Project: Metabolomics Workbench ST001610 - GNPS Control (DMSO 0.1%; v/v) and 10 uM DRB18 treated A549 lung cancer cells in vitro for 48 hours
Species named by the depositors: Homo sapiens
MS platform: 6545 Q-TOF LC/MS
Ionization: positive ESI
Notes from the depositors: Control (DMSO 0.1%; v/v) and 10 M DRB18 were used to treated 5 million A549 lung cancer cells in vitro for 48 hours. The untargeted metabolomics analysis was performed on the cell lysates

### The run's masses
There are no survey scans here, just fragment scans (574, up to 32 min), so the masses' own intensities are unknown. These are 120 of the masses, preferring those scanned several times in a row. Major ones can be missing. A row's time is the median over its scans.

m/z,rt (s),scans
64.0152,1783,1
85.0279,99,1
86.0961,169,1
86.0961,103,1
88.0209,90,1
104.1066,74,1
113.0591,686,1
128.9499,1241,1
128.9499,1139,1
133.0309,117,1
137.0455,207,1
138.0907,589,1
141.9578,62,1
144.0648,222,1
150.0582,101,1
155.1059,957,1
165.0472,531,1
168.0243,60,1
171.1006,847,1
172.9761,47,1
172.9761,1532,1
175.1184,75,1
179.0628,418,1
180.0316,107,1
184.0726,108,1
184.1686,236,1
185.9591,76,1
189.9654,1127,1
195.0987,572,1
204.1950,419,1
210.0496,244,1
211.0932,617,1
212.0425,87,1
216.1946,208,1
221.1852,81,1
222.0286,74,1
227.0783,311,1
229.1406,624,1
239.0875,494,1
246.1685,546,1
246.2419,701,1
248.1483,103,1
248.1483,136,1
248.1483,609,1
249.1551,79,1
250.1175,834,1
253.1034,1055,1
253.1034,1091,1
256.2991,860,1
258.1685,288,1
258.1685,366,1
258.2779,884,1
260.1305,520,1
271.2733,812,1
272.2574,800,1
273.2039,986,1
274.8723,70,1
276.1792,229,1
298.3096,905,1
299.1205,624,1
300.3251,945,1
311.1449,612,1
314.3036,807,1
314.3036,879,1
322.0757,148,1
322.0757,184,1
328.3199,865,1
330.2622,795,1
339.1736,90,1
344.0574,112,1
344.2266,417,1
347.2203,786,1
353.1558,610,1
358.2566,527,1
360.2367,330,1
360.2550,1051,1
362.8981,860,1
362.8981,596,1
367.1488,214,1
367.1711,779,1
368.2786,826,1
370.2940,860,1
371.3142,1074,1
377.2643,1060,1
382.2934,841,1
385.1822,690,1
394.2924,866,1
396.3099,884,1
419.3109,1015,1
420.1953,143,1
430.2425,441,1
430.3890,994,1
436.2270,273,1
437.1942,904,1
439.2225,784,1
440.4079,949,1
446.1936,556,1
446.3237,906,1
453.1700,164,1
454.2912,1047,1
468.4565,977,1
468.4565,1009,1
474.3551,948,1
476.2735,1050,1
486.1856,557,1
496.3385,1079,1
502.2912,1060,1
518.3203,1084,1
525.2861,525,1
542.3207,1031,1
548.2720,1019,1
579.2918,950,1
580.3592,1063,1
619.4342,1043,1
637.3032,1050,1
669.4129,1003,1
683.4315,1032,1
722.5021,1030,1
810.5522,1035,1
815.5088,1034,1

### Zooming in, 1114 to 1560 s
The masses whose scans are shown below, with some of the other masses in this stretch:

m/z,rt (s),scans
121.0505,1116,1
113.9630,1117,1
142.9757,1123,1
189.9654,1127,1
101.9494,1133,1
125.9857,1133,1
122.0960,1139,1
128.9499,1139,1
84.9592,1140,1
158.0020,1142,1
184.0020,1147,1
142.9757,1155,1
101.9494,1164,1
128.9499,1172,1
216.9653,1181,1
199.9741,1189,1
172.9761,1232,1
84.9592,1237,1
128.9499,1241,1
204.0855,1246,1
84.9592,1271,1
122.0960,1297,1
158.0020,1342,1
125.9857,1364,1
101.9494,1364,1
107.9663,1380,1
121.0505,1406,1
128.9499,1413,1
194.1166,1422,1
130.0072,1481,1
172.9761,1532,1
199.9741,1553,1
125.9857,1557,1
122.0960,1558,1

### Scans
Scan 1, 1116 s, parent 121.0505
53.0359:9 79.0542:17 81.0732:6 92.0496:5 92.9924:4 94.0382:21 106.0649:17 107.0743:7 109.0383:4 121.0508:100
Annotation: Ion C5H5N4+, likely [M+H]+ of C5H4N4; structure open.

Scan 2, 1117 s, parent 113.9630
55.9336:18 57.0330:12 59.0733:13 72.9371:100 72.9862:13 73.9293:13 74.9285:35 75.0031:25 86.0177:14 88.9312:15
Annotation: Likely inorganic or metal-containing ion. (p = 0.80)

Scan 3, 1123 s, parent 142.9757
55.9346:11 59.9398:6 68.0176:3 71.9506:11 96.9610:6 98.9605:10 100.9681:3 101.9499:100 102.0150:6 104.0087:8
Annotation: Likely inorganic or metal-containing ion. (p = 0.80)

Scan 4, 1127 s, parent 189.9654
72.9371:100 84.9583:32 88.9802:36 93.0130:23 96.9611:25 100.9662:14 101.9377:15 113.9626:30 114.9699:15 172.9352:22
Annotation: No formula scored well. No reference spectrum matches.

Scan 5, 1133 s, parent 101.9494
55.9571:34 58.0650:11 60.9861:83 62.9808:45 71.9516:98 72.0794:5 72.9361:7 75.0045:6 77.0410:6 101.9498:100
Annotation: Likely inorganic or metal-containing ion. (p = 0.80)

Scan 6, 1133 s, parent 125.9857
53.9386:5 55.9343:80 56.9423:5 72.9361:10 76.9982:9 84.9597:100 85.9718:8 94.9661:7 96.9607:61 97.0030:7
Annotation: Likely inorganic or metal-containing ion. (p = 0.80)

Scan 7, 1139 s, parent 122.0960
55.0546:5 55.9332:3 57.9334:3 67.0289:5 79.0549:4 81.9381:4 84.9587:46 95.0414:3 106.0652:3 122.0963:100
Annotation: Ion formula probably C8H12N+.

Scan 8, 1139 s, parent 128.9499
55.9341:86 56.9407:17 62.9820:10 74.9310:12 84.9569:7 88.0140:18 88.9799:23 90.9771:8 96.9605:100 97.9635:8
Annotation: Likely inorganic or metal-containing ion. (p = 0.80)

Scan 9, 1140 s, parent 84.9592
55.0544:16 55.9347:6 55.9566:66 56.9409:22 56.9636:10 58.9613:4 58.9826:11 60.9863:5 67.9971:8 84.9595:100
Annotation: Likely inorganic or metal-containing ion. (p = 0.80)

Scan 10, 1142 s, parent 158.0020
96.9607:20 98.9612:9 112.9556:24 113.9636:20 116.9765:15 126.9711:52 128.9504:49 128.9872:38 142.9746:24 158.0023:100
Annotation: Likely inorganic or metal-containing ion. (p = 0.80)

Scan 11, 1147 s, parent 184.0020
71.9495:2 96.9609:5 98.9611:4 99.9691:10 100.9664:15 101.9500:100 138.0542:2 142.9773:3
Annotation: Likely inorganic or metal-containing ion. (p = 0.80)

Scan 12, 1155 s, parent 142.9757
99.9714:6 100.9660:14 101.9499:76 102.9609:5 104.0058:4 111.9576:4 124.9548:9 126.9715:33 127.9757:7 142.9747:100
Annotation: Likely inorganic or metal-containing ion. (p = 0.80)

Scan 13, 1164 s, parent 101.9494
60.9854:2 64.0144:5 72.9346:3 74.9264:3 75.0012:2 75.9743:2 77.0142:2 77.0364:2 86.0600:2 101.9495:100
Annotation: Likely inorganic or metal-containing ion. This scan alone may not settle the call. (p = 0.67)

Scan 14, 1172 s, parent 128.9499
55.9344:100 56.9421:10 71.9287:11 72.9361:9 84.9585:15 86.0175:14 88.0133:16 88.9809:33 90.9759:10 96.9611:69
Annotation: Likely inorganic or metal-containing ion. (p = 0.80)

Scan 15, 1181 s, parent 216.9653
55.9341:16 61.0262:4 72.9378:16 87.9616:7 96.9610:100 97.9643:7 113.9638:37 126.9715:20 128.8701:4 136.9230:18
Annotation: Likely inorganic or metal-containing ion. (p = 0.80)

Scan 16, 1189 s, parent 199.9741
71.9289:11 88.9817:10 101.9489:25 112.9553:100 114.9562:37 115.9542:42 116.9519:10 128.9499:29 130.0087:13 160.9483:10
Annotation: Likely inorganic or metal-containing ion. (p = 0.80)

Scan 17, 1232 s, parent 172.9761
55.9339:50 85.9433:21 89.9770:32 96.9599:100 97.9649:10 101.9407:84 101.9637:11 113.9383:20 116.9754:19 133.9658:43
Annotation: Likely inorganic or metal-containing ion. (p = 0.80)

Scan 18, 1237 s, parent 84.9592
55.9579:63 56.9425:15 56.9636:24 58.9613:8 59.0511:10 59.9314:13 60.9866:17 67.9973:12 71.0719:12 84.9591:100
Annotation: Likely inorganic or metal-containing ion. (p = 0.80)

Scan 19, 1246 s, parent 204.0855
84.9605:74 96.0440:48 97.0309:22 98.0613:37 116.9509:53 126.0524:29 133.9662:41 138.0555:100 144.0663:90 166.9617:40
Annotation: [M+H-H2O]+ of C8H15NO6; a weak lead is N-acetylglucosamine, CC(=O)NC1C(O)OC(CO)C(O)C1O or something close to it. Some main peaks are unassigned, so the spectrum may be mixed.

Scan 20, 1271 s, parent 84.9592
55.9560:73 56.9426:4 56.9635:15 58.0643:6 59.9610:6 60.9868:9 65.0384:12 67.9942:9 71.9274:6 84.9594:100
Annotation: Likely inorganic or metal-containing ion. (p = 0.80)

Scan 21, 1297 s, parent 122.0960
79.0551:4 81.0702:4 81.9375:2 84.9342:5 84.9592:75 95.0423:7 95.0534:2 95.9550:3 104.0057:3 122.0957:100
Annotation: Ion formula probably C8H12N+.

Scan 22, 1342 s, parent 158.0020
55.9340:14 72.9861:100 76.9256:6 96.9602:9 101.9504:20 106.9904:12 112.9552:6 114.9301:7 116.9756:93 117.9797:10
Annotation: Likely inorganic or metal-containing ion. (p = 0.80)

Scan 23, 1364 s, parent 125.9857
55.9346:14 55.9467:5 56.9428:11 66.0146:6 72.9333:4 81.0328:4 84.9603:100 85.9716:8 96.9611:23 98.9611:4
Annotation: Likely inorganic or metal-containing ion. (p = 0.80)

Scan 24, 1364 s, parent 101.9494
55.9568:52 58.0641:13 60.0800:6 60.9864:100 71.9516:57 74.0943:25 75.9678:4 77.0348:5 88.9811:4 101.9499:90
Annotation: No formula scored well. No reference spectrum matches.

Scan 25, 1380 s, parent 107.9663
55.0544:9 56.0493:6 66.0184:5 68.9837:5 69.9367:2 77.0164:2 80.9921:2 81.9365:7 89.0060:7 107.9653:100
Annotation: No formula scored well. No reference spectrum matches.

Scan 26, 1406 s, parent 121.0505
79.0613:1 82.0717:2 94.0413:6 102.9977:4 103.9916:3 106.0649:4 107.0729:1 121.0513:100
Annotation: Ion formula probably C5H5N4+.

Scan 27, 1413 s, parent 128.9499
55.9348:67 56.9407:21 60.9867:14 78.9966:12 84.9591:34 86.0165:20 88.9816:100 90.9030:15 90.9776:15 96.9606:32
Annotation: Likely inorganic or metal-containing ion. (p = 0.80)

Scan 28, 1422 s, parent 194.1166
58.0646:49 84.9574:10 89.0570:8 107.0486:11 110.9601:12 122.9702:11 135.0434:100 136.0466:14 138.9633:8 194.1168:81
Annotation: Ion C11H16NO2+, likely [M+H]+ of C11H15NO2; structure open. (p = 0.83).
Annotated peaks:
  m/z 58.0646 C3H8N+
  m/z 107.0486 C7H7O+ (C4H9NO lost)
  m/z 135.0434 C8H7O2+ (C3H9N lost)
  m/z 194.1168 C11H16NO2+ (precursor)

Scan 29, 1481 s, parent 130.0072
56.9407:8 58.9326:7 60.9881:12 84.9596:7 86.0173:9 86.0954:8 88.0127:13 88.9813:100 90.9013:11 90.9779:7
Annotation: No formula scored well. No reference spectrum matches.

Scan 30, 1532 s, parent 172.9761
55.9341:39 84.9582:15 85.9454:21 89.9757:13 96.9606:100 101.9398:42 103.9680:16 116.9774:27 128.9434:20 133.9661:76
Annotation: Likely inorganic or metal-containing ion. (p = 0.80)

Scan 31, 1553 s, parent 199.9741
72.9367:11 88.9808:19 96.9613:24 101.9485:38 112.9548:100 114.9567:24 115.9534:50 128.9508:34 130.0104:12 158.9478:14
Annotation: Likely inorganic or metal-containing ion. (p = 0.80)

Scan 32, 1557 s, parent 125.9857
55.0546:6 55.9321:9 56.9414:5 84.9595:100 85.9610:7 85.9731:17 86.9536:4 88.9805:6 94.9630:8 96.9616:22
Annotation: Likely inorganic or metal-containing ion. (p = 0.80)

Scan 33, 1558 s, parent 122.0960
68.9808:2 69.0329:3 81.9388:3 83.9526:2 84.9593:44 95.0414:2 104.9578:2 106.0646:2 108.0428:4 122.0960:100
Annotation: Ion formula probably C8H12N+.

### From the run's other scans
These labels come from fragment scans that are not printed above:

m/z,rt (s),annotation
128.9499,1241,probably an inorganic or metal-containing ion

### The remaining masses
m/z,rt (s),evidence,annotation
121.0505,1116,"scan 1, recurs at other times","probably C5H4N4 [M+H]+ (perhaps background, or a peak's tail)"
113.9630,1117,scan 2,probably an inorganic or metal-containing ion
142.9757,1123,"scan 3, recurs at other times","probably an inorganic or metal-containing ion (perhaps background, or a peak's tail)"
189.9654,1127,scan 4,unassigned
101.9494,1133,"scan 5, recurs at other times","probably an inorganic or metal-containing ion (perhaps background, or a peak's tail)"
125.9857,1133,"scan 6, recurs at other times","probably an inorganic or metal-containing ion (perhaps background, or a peak's tail)"
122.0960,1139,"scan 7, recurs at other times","tentatively C8H12N+ (perhaps background, or a peak's tail)"
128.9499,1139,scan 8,probably an inorganic or metal-containing ion
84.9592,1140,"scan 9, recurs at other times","probably an inorganic or metal-containing ion (perhaps background, or a peak's tail)"
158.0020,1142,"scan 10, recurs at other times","probably an inorganic or metal-containing ion (perhaps background, or a peak's tail)"
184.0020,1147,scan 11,probably an inorganic or metal-containing ion
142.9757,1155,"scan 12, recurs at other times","probably an inorganic or metal-containing ion (perhaps background, or a peak's tail)"
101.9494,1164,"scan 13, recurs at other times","probably an inorganic or metal-containing ion (perhaps background, or a peak's tail)"
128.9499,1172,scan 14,probably an inorganic or metal-containing ion
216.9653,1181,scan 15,probably an inorganic or metal-containing ion
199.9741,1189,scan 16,probably an inorganic or metal-containing ion
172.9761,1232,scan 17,probably an inorganic or metal-containing ion
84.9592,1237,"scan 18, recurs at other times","probably an inorganic or metal-containing ion (perhaps background, or a peak's tail)"
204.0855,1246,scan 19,"tentatively N-acetylglucosamine or an isomer, C8H15NO6 [M+H-H2O]+ (the spectrum may be mixed)"
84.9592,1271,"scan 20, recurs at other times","probably an inorganic or metal-containing ion (perhaps background, or a peak's tail)"
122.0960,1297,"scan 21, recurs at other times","tentatively C8H12N+ (perhaps background, or a peak's tail)"
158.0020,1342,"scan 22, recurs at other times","probably an inorganic or metal-containing ion (perhaps background, or a peak's tail)"
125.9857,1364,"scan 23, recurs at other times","probably an inorganic or metal-containing ion (perhaps background, or a peak's tail)"
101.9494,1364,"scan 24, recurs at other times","unassigned (perhaps background, or a peak's tail)"
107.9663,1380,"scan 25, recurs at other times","unassigned (perhaps background, or a peak's tail)"
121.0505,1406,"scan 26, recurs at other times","tentatively C5H5N4+ (perhaps background, or a peak's tail)"
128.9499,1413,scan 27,probably an inorganic or metal-containing ion
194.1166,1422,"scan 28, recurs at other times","probably C11H15NO2 [M+H]+ (perhaps background, or a peak's tail)"
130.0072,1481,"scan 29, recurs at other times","unassigned (perhaps background, or a peak's tail)"
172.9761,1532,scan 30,probably an inorganic or metal-containing ion
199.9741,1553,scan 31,probably an inorganic or metal-containing ion
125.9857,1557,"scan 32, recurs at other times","probably an inorganic or metal-containing ion (perhaps background, or a peak's tail)"
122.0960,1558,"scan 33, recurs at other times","tentatively C8H12N+ (perhaps background, or a peak's tail)"